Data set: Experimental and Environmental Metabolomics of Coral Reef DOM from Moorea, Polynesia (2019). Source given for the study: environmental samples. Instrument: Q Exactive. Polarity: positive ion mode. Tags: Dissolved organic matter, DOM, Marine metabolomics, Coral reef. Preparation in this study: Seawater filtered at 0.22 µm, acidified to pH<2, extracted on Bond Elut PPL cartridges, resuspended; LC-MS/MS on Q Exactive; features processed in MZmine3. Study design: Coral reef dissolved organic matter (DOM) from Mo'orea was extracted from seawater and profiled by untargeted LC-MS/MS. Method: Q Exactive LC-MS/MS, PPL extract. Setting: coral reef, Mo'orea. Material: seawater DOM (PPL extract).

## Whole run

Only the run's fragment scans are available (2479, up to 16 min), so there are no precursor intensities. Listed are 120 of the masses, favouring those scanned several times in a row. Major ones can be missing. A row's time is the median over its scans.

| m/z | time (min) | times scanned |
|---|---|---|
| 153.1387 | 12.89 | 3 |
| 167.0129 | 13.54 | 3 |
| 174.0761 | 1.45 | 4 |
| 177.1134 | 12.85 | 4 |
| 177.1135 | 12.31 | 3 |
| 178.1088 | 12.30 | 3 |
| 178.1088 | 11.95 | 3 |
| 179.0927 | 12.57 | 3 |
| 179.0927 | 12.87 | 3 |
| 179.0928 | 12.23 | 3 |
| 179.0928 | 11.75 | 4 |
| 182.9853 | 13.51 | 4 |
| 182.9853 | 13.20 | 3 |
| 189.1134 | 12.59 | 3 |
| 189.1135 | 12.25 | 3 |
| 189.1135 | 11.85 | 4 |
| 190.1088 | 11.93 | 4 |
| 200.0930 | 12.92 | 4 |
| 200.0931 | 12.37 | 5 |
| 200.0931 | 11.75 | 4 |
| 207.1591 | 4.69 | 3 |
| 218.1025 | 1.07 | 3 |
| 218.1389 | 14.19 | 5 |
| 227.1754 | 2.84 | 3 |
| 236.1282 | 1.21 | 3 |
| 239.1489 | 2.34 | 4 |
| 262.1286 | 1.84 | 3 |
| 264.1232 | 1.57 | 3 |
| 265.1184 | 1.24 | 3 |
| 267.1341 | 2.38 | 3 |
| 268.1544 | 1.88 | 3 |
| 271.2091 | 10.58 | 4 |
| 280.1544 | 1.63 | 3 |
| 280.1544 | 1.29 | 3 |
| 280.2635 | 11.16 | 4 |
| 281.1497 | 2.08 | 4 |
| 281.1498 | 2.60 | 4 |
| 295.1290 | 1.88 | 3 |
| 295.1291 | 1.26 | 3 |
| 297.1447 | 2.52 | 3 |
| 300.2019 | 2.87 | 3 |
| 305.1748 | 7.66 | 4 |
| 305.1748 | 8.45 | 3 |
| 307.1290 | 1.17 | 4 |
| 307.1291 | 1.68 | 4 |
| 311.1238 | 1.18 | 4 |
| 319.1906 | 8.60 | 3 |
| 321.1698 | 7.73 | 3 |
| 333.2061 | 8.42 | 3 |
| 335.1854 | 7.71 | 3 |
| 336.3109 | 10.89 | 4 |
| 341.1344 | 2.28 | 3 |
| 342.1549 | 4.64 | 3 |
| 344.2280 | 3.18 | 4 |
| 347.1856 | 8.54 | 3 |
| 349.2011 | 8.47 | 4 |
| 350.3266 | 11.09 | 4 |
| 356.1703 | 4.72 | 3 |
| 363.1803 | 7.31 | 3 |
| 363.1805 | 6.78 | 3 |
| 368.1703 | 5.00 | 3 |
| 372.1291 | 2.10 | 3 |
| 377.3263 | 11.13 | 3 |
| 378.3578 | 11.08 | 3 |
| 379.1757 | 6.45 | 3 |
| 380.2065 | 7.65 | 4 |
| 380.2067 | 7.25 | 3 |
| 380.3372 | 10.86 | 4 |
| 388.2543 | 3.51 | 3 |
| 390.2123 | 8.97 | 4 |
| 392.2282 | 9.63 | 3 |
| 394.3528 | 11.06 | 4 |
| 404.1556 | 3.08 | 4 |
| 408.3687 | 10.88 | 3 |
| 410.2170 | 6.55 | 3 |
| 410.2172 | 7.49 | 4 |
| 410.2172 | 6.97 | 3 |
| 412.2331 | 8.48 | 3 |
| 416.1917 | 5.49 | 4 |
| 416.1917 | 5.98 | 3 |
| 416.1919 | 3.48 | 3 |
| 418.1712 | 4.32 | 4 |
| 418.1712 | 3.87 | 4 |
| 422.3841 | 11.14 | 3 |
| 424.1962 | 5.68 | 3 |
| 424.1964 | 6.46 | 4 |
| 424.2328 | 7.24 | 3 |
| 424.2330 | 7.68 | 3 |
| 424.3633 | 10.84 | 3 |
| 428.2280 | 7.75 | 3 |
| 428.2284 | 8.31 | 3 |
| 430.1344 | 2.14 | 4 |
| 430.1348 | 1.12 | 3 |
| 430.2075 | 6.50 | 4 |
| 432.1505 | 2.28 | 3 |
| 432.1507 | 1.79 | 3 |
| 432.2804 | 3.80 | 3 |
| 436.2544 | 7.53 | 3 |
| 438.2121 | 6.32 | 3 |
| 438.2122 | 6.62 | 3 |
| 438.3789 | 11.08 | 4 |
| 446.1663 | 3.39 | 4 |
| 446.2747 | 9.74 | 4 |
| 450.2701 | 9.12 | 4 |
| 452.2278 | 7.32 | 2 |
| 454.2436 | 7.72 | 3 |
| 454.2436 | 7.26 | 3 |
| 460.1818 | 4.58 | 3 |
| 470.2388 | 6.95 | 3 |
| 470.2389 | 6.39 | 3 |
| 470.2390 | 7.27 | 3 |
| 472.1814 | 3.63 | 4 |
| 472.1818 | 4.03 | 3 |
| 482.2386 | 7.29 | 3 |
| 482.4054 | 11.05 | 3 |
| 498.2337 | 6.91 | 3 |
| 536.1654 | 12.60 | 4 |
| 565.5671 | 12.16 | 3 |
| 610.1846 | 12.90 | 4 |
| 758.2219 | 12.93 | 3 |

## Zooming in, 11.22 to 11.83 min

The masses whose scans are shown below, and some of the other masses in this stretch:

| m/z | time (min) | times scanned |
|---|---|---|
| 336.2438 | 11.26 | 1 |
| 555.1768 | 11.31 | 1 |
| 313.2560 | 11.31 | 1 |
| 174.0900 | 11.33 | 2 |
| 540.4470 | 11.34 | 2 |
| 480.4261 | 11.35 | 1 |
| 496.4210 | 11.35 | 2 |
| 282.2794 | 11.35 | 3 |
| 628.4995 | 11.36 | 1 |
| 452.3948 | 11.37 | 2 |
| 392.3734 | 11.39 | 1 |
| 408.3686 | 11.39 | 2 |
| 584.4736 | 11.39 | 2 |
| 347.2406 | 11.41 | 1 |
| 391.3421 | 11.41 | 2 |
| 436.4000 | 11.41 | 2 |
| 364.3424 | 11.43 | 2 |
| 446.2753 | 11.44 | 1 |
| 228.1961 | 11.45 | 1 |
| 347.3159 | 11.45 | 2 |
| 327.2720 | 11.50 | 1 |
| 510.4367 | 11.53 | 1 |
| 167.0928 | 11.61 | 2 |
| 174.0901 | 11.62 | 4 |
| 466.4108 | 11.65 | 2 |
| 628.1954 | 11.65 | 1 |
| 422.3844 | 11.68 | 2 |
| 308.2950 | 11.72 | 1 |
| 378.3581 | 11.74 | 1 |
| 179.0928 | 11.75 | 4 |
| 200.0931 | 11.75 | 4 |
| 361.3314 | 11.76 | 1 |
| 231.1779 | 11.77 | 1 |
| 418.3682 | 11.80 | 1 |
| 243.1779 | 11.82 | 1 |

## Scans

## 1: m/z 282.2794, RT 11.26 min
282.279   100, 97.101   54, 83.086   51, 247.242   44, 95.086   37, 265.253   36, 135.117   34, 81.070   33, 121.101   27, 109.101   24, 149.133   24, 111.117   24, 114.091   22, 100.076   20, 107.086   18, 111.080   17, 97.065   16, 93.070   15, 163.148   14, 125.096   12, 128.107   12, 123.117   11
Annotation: A weak lead: FA 18:1 amide, C18H35NO, [M+H]+. (p = 0.64).
Fragment ions:
  282.279 = C18H36NO+ precursor
  265.253 = C18H33O+
  247.242 = C18H31+
  149.133 = C11H17+
  135.117 = C10H15+
  128.107 = C7H14NO+
  125.096 = C8H13O+
  123.117 = C9H15+
  121.101 = C9H13+
  114.091 = C6H12NO+
  111.117 = C8H15+
  111.080 = C7H11O+
  109.101 = C8H13+
  107.086 = C8H11+
  100.076 = C5H10NO+
  97.101 = C7H13+
  97.065 = C6H9O+
  95.086 = C7H11+
  93.070 = C7H9+
  83.086 = C6H11+
  81.070 = C6H9+

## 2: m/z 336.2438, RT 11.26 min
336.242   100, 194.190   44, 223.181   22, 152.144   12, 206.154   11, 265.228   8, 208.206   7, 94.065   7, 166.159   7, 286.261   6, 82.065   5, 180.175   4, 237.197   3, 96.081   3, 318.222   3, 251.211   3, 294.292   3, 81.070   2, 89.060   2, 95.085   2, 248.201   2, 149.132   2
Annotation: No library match. No formula scored well. Fragments with one fitting formula: 166.159 C11H20N+, 152.144 C10H18N+, 96.081 C6H10N+, 95.085 C7H11+, 94.065 C6H8N+, 89.060 C4H9O2+, 82.065 C5H8N+, 81.070 C6H9+.

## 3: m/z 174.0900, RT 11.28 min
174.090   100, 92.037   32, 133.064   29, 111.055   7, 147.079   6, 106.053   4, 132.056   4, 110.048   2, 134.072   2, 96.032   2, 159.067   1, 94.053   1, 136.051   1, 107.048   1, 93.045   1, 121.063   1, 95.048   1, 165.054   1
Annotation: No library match. No formula scored well. Neutral losses: HCN to 147.079. Fragments with one fitting formula: 134.072 C7H8N3+, 132.056 C7H6N3+.

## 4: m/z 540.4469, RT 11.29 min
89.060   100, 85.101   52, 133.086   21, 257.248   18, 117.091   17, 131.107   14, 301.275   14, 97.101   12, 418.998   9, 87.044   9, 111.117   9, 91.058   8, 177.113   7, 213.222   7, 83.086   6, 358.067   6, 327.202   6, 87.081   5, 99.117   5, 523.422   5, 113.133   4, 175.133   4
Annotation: [M+NH4]+ of C28H58O8; a weak lead is CCCCCCCCCCCCCCOCCOCCOCCOCCOCCOCCOCCO or something close to it. (p = 0.52). Likely class: Organooxygen compounds.
Fragment ions:
  523.422 = C28H59O8+
  327.202 = C14H31O8+
  257.248 = C16H33O2+
  213.222 = C14H29O+
  175.133 = C9H19O3+
  131.107 = C7H15O2+
  117.091 = C6H13O2+
  113.133 = C8H17+
  111.117 = C8H15+
  99.117 = C7H15+
  97.101 = C7H13+
  87.081 = C5H11O+
  87.044 = C4H7O2+
  85.101 = C6H13+
  83.086 = C6H11+
Possible structures for C28H58O8 [M+NH4]+ (probability):
  16% CCCCCCCCCCCCCCOCCOCCOCCOCCOCCOCCOCCO
  6% CCCCCCCCCCCCOCC(C)OCC(C)OCCOCCOCCOCCOCCO
  78% not listed

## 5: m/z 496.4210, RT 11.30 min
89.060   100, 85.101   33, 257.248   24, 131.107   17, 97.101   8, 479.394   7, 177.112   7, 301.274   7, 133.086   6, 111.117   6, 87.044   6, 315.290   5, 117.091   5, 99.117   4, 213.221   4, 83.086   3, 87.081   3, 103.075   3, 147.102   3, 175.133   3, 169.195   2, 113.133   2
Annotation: [M+NH4]+ of C26H54O7; a weak lead is 3,6,9,12,15,18-Hexaoxadotriacontan-1-ol, CCCCCCCCCCCCCCOCCOCCOCCOCCOCCOCCO or something close to it. (p = 0.53).
Fragment ions:
  479.394 = C26H55O7+
  257.248 = C16H33O2+
  131.107 = C7H15O2+
  117.091 = C6H13O2+
  111.117 = C8H15+
  99.117 = C7H15+
  97.101 = C7H13+
  87.044 = C4H7O2+
  85.101 = C6H13+
Possible structures for C26H54O7 [M+NH4]+ (probability):
  29% 3,6,9,12,15,18-Hexaoxadotriacontan-1-ol, CCCCCCCCCCCCCCOCCOCCOCCOCCOCCOCCO
  4% CCCCCCCCCCCCOCCOCCOCCOCCOCC(C)OCC(C)O (in silico)
  67% not listed

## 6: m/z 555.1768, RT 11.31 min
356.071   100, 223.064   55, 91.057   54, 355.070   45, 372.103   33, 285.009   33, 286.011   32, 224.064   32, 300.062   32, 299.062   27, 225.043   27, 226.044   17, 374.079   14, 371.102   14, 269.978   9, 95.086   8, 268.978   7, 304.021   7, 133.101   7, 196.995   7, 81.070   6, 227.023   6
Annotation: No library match. No formula scored well. Fragments with one fitting formula: 133.101 C10H13+, 95.086 C7H11+, 81.070 C6H9+.

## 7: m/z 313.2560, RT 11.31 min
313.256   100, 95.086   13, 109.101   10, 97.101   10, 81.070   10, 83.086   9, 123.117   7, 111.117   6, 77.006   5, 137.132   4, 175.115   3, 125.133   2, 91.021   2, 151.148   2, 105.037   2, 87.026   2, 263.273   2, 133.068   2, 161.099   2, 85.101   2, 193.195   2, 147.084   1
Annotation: Best ion formula, uncertain: C19H37OS+. (p = 0.85).
Fragment ions:
  313.256 = C19H37OS+ precursor
  263.273 = C19H35+
  193.195 = C14H25+
  175.115 = C9H19OS+
  161.099 = C8H17OS+
  151.148 = C11H19+
  147.084 = C7H15OS+
  137.132 = C10H17+
  133.068 = C6H13OS+
  125.133 = C9H17+
  123.117 = C9H15+
  111.117 = C8H15+
  109.101 = C8H13+
  105.037 = C4H9OS+
  97.101 = C7H13+
  95.086 = C7H11+
  91.021 = C3H7OS+
  87.026 = C4H7S+
  85.101 = C6H13+
  83.086 = C6H11+
  81.070 = C6H9+
  77.006 = C2H5OS+

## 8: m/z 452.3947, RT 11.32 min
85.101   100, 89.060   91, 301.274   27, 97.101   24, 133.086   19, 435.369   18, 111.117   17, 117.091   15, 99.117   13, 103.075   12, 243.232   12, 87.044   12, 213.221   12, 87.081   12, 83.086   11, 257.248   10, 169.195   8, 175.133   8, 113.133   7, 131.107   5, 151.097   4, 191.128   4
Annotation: [M+NH4]+ of C24H50O6; a weak lead is CCCCCCCCCCCCCCOCCOCCOCCOCCOCCO or something close to it. (p = 0.52).
Fragment ions:
  435.369 = C24H51O6+
  243.232 = C15H31O2+
  213.221 = C14H29O+
  175.133 = C9H19O3+
  169.195 = C12H25+
  151.097 = C6H15O4+
  131.107 = C7H15O2+
  117.091 = C6H13O2+
  113.133 = C8H17+
  111.117 = C8H15+
  103.075 = C5H11O2+
  99.117 = C7H15+
  97.101 = C7H13+
  87.081 = C5H11O+
  87.044 = C4H7O2+
  85.101 = C6H13+
  83.086 = C6H11+

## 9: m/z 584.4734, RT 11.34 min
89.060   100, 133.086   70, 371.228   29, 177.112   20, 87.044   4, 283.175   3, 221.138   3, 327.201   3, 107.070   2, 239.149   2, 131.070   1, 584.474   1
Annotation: [M+NH4]+ of C30H62O9; a weak lead is CCCCCCCCCCCCCCOCCOCCOCCOCCOCCOCCOCCOCCO or something close to it. (p = 0.60).
Fragment ions:
  584.474 = C30H66NO9+ precursor
  371.228 = C16H35O9+
  177.112 = C8H17O4+
  133.086 = C6H13O3+
  89.060 = C4H9O2+
  87.044 = C4H7O2+

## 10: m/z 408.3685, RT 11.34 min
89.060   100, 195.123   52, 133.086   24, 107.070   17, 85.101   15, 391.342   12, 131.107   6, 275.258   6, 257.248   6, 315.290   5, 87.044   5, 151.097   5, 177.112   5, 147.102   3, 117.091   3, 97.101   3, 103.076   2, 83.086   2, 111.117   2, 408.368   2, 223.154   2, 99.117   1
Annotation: [M+NH4]+ of C22H46O5; a weak lead is 2-[2-[2-(2-tetradecoxyethoxy)ethoxy]ethoxy]ethanol, CCCCCCCCCCCCCCOCCOCCOCCOCCO or something close to it. (p = 0.62).
Fragment ions:
  408.368 = C22H50NO5+ precursor
  391.342 = C22H47O5+
  315.290 = C19H39O3+
  275.258 = C16H35O3+
  195.123 = C8H19O5+
  151.097 = C6H15O4+
  131.107 = C7H15O2+
  107.070 = C4H11O3+
  87.044 = C4H7O2+
  85.101 = C6H13+

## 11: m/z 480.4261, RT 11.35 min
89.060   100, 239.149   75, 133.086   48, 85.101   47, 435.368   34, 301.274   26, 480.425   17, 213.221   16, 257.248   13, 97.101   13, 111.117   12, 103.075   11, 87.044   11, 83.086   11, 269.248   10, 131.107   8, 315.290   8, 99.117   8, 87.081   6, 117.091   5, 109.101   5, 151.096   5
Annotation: [M+NH4]+ of C26H54O6; a weak lead is 2-[2-[2-[2-(2-hexadecoxyethoxy)ethoxy]ethoxy]ethoxy]ethanol, CCCCCCCCCCCCCCCCOCCOCCOCCOCCOCCO or something close to it. (p = 0.52).
Fragment ions:
  480.425 = C26H58NO6+ precursor
  435.368 = C24H51O6+
  257.248 = C16H33O2+
  239.149 = C10H23O6+
  213.221 = C14H29O+
  151.096 = C6H15O4+
  131.107 = C7H15O2+
  117.091 = C6H13O2+
  111.117 = C8H15+
  109.101 = C8H13+
  103.075 = C5H11O2+
  99.117 = C7H15+
  97.101 = C7H13+
  87.081 = C5H11O+
  87.044 = C4H7O2+
  85.101 = C6H13+
  83.086 = C6H11+
Possible structures for C26H54O6 [M+NH4]+ (probability):
  27% 2-[2-[2-[2-(2-hexadecoxyethoxy)ethoxy]ethoxy]ethoxy]ethanol, CCCCCCCCCCCCCCCCOCCOCCOCCOCCOCCO
  73% not listed

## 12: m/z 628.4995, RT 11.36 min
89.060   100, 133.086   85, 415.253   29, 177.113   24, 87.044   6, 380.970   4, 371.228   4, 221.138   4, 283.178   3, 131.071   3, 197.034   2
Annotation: [M+NH4]+ of C32H66O10; a weak lead is CCCCCCCCCCCCCCOCCOCCOCCOCCOCCOCCOCCOCCOCCO or something close to it. (p = 0.66). Likely class: Organooxygen compounds.
Fragment ions:
  415.253 = C18H39O10+
  371.228 = C16H35O9+
  177.113 = C8H17O4+
  133.086 = C6H13O3+
  89.060 = C4H9O2+
  87.044 = C4H7O2+

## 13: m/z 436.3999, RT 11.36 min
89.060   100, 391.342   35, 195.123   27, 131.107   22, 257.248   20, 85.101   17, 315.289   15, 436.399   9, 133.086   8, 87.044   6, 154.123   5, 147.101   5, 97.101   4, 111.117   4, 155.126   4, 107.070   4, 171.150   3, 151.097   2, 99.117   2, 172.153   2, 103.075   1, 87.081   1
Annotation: [M+NH4]+ of C24H50O5; a weak lead is 2-[2-[2-(2-hexadecoxyethoxy)ethoxy]ethoxy]ethanol, CCCCCCCCCCCCCCCCOCCOCCOCCOCCO or something close to it. (p = 0.62). Likely class: Organooxygen compounds.
Fragment ions:
  436.399 = C24H54NO5+ precursor
  391.342 = C22H47O5+
  195.123 = C8H19O5+
  154.123 = C9H16NO+
  147.101 = C7H15O3+
  131.107 = C7H15O2+
  111.117 = C8H15+
  97.101 = C7H13+
  87.044 = C4H7O2+
  85.101 = C6H13+

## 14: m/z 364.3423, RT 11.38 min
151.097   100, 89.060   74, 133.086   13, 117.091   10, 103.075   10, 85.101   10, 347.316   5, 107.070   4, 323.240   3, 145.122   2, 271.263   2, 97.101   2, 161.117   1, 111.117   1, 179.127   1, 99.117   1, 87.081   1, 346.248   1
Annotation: [M+NH4]+ of C20H42O4; a weak lead is 2-[2-(2-tetradecoxyethoxy)ethoxy]ethanol, CCCCCCCCCCCCCCOCCOCCOCCO or something close to it. (p = 0.60).
Fragment ions:
  347.316 = C20H43O4+
  151.097 = C6H15O4+
  117.091 = C6H13O2+
  107.070 = C4H11O3+
  103.075 = C5H11O2+
  85.101 = C6H13+

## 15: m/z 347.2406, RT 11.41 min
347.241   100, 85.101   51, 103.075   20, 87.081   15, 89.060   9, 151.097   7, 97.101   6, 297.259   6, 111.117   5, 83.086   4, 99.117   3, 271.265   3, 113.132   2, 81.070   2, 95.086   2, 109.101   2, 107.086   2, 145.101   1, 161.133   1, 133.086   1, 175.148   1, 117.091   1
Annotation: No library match. No formula scored well. Fragments with one fitting formula: 151.097 C6H15O4+, 111.117 C8H15+, 103.075 C5H11O2+, 99.117 C7H15+, 97.101 C7H13+, 89.060 C4H9O2+, 87.081 C5H11O+, 85.101 C6H13+, 83.086 C6H11+.

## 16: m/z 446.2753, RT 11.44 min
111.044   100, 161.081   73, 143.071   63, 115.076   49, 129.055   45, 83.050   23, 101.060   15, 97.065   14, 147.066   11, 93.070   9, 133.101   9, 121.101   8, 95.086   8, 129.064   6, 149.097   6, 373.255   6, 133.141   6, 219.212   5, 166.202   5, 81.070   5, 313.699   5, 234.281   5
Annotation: Likely formula C22H36O8 ([M+NH4]+, ion C22H40NO8+). (p = 0.85).
Fragment ions:
  161.081 = C7H13O4+
  147.066 = C6H11O4+
  143.071 = C7H11O3+
  133.101 = C10H13+
  129.055 = C6H9O3+
  121.101 = C9H13+
  115.076 = C6H11O2+
  111.044 = C6H7O2+
  101.060 = C5H9O2+
  97.065 = C6H9O+
  95.086 = C7H11+
  93.070 = C7H9+
  83.050 = C5H7O+
  81.070 = C6H9+

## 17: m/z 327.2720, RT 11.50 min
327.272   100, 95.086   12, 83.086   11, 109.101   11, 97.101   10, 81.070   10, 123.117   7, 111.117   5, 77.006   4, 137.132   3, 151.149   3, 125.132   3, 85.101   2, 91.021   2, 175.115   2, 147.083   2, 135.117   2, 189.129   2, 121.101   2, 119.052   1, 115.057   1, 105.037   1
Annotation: Best ion formula, uncertain: C20H39OS+. (p = 0.59).
Fragment ions:
  327.272 = C20H39OS+ precursor
  175.115 = C9H19OS+
  151.149 = C11H19+
  147.083 = C7H15OS+
  137.132 = C10H17+
  135.117 = C10H15+
  125.132 = C9H17+
  123.117 = C9H15+
  121.101 = C9H13+
  119.052 = C5H11OS+
  115.057 = C6H11S+
  111.117 = C8H15+
  109.101 = C8H13+
  105.037 = C4H9OS+
  97.101 = C7H13+
  95.086 = C7H11+
  91.021 = C3H7OS+
  85.101 = C6H13+
  83.086 = C6H11+
  81.070 = C6H9+
  77.006 = C2H5OS+

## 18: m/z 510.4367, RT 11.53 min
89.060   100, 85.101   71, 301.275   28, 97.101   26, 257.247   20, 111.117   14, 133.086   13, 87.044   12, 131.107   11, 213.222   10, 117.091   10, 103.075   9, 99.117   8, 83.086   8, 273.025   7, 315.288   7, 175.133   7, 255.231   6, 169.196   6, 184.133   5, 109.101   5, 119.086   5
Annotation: [M+NH4]+ of C27H56O7; a weak lead is CCCCCCCCCCCCCCCOCCOCCOCCOCCOCCOCCO or something close to it. (p = 0.52).
Fragment ions:
  257.247 = C16H33O2+
  213.222 = C14H29O+
  184.133 = C10H18NO2+
  175.133 = C9H19O3+
  131.107 = C7H15O2+
  119.086 = C9H11+
  117.091 = C6H13O2+
  111.117 = C8H15+
  109.101 = C8H13+
  103.075 = C5H11O2+
  99.117 = C7H15+
  97.101 = C7H13+
  87.044 = C4H7O2+
  85.101 = C6H13+
  83.086 = C6H11+

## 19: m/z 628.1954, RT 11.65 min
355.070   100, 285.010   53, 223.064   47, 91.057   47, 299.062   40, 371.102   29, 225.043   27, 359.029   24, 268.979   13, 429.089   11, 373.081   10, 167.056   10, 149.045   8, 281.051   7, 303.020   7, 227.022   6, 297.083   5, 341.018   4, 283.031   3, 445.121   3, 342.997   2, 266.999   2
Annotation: Likely siloxane background ion. (p = 0.95)

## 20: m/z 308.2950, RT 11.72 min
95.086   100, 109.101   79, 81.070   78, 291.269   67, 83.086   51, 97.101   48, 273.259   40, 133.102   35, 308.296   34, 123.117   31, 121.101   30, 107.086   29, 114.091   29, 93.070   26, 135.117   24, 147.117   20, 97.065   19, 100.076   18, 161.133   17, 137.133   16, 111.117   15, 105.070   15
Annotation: Likely formula C20H37NO ([M+H]+, ion C20H38NO+). (p = 0.88).
Fragment ions:
  308.296 = C20H38NO+ precursor
  291.269 = C20H35O+
  161.133 = C12H17+
  147.117 = C11H15+
  137.133 = C10H17+
  135.117 = C10H15+
  133.102 = C10H13+
  123.117 = C9H15+
  121.101 = C9H13+
  114.091 = C6H12NO+
  111.117 = C8H15+
  109.101 = C8H13+
  107.086 = C8H11+
  105.070 = C8H9+
  100.076 = C5H10NO+
  97.101 = C7H13+
  97.065 = C6H9O+
  95.086 = C7H11+
  93.070 = C7H9+
  83.086 = C6H11+
  81.070 = C6H9+

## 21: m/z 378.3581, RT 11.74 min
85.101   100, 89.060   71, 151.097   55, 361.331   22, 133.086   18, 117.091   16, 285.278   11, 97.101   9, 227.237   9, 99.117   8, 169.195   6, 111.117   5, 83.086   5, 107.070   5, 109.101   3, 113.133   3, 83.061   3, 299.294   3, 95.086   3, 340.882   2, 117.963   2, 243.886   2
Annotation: [M+NH4]+ of C21H44O4; a weak lead is 1-[1-(1-dodecoxypropan-2-yloxy)propan-2-yloxy]propan-2-ol, CCCCCCCCCCCCOCC(C)OCC(C)OCC(C)O or something close to it. (p = 0.56). Likely class: Organooxygen compounds.
Fragment ions:
  361.331 = C21H45O4+
  285.278 = C18H37O2+
  169.195 = C12H25+
  151.097 = C6H15O4+
  117.091 = C6H13O2+
  111.117 = C8H15+
  107.070 = C4H11O3+
  99.117 = C7H15+
  97.101 = C7H13+
  85.101 = C6H13+
  83.086 = C6H11+

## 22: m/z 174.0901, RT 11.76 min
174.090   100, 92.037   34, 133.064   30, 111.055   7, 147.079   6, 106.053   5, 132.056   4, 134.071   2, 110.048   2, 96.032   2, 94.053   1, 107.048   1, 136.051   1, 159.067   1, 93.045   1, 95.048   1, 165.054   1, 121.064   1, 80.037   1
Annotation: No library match. No formula scored well. Neutral losses: HCN to 147.079. Fragments with one fitting formula: 134.071 C7H8N3+, 132.056 C7H6N3+.

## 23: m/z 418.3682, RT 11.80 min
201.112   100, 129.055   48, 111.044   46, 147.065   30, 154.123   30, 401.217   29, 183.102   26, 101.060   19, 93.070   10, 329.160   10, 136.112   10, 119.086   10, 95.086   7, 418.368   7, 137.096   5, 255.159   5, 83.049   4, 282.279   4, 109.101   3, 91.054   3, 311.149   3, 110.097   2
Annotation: Ion formula C27H48NO2+; adduct and structure open. Another ion of the same compound would help confirm this. Some main peaks are unassigned, so the spectrum may be mixed.

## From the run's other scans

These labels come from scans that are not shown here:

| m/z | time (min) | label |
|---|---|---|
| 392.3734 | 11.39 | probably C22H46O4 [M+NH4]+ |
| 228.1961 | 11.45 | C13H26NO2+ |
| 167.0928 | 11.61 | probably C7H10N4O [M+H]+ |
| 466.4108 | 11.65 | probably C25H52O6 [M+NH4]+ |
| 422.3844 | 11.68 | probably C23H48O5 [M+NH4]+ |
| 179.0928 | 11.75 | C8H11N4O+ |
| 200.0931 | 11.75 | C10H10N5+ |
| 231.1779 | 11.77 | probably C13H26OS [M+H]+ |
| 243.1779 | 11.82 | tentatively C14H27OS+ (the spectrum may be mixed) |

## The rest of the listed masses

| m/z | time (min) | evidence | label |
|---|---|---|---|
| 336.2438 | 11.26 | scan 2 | unassigned |
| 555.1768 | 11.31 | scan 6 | unassigned |
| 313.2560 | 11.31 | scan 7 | tentatively C19H37OS+ |
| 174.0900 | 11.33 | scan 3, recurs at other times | unassigned (perhaps background, or a peak's tail) |
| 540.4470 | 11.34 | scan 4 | tentatively CCCCCCCCCCCCCCOCCOCCOCCOCCOCCOCCOCCO or an isomer, C28H58O8 [M+NH4]+, usually a lab contaminant |
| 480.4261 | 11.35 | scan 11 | tentatively 2-[2-[2-[2-(2-hexadecoxyethoxy)ethoxy]ethoxy]ethoxy]ethanol or an isomer, C26H54O6 [M+NH4]+, usually a lab contaminant |
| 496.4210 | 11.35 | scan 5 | tentatively 3,6,9,12,15,18-Hexaoxadotriacontan-1-ol or an isomer, C26H54O7 [M+NH4]+, usually a lab contaminant |
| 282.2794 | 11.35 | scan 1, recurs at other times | tentatively FA 18:1 amide, C18H35NO [M+H]+, usually a lab contaminant (perhaps background, or a peak's tail) |
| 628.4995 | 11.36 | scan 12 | tentatively CCCCCCCCCCCCCCOCCOCCOCCOCCOCCOCCOCCOCCOCCO or an isomer, C32H66O10 [M+NH4]+, usually a lab contaminant |
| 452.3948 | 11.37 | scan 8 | tentatively CCCCCCCCCCCCCCOCCOCCOCCOCCOCCO or an isomer, C24H50O6 [M+NH4]+, usually a lab contaminant |
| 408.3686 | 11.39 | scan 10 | tentatively 2-[2-[2-(2-tetradecoxyethoxy)ethoxy]ethoxy]ethanol or an isomer, C22H46O5 [M+NH4]+, usually a lab contaminant |
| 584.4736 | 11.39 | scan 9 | tentatively CCCCCCCCCCCCCCOCCOCCOCCOCCOCCOCCOCCOCCO or an isomer, C30H62O9 [M+NH4]+, usually a lab contaminant |
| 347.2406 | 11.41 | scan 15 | unassigned |
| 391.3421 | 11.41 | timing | probably [M+H]+ of the molecule that gives 408.3686 (C22H46O5), usually a lab contaminant |
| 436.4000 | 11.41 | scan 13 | tentatively 2-[2-[2-(2-hexadecoxyethoxy)ethoxy]ethoxy]ethanol or an isomer, C24H50O5 [M+NH4]+, usually a lab contaminant |
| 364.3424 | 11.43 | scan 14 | tentatively 2-[2-(2-tetradecoxyethoxy)ethoxy]ethanol or an isomer, C20H42O4 [M+NH4]+, usually a lab contaminant |
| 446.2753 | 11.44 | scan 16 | probably C22H36O8 [M+NH4]+ |
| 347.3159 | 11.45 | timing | probably [M+H]+ of the molecule that gives 364.3424 (tentatively 2-[2-(2-tetradecoxyethoxy)ethoxy]ethanol or an isomer), usually a lab contaminant |
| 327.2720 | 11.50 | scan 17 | tentatively C20H39OS+ |
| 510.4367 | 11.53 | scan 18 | tentatively CCCCCCCCCCCCCCCOCCOCCOCCOCCOCCOCCO or an isomer, C27H56O7 [M+NH4]+, usually a lab contaminant |
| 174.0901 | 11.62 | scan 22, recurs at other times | unassigned (perhaps background, or a peak's tail) |
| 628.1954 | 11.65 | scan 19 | probably a siloxane background ion |
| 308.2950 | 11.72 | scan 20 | probably C20H37NO [M+H]+ |
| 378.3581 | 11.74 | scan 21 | tentatively 1-[1-(1-dodecoxypropan-2-yloxy)propan-2-yloxy]propan-2-ol or an isomer, C21H44O4 [M+NH4]+, usually a lab contaminant |
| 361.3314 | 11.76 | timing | probably [M+H]+ of the molecule that gives 378.3581 (C21H44O4), usually a lab contaminant |
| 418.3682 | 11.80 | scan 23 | probably C27H48NO2+ (the spectrum may be mixed) |

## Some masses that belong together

- At 11.39 min, 2 masses probably come from one molecule, tentatively 2-[2-[2-(2-tetradecoxyethoxy)ethoxy]ethoxy]ethanol or an isomer (C22H46O5), usually a lab contaminant: 408.3686 [M+NH4]+ and 391.3421 [M+H]+.
- At 11.43 min, 2 masses probably come from one molecule, tentatively 2-[2-(2-tetradecoxyethoxy)ethoxy]ethanol or an isomer (C20H42O4), usually a lab contaminant: 364.3424 [M+NH4]+ and 347.3159 [M+H]+.
- At 11.74 min, 2 masses probably come from one molecule, tentatively 1-[1-(1-dodecoxypropan-2-yloxy)propan-2-yloxy]propan-2-ol or an isomer (C21H44O4), usually a lab contaminant: 378.3581 [M+NH4]+ and 361.3314 [M+H]+.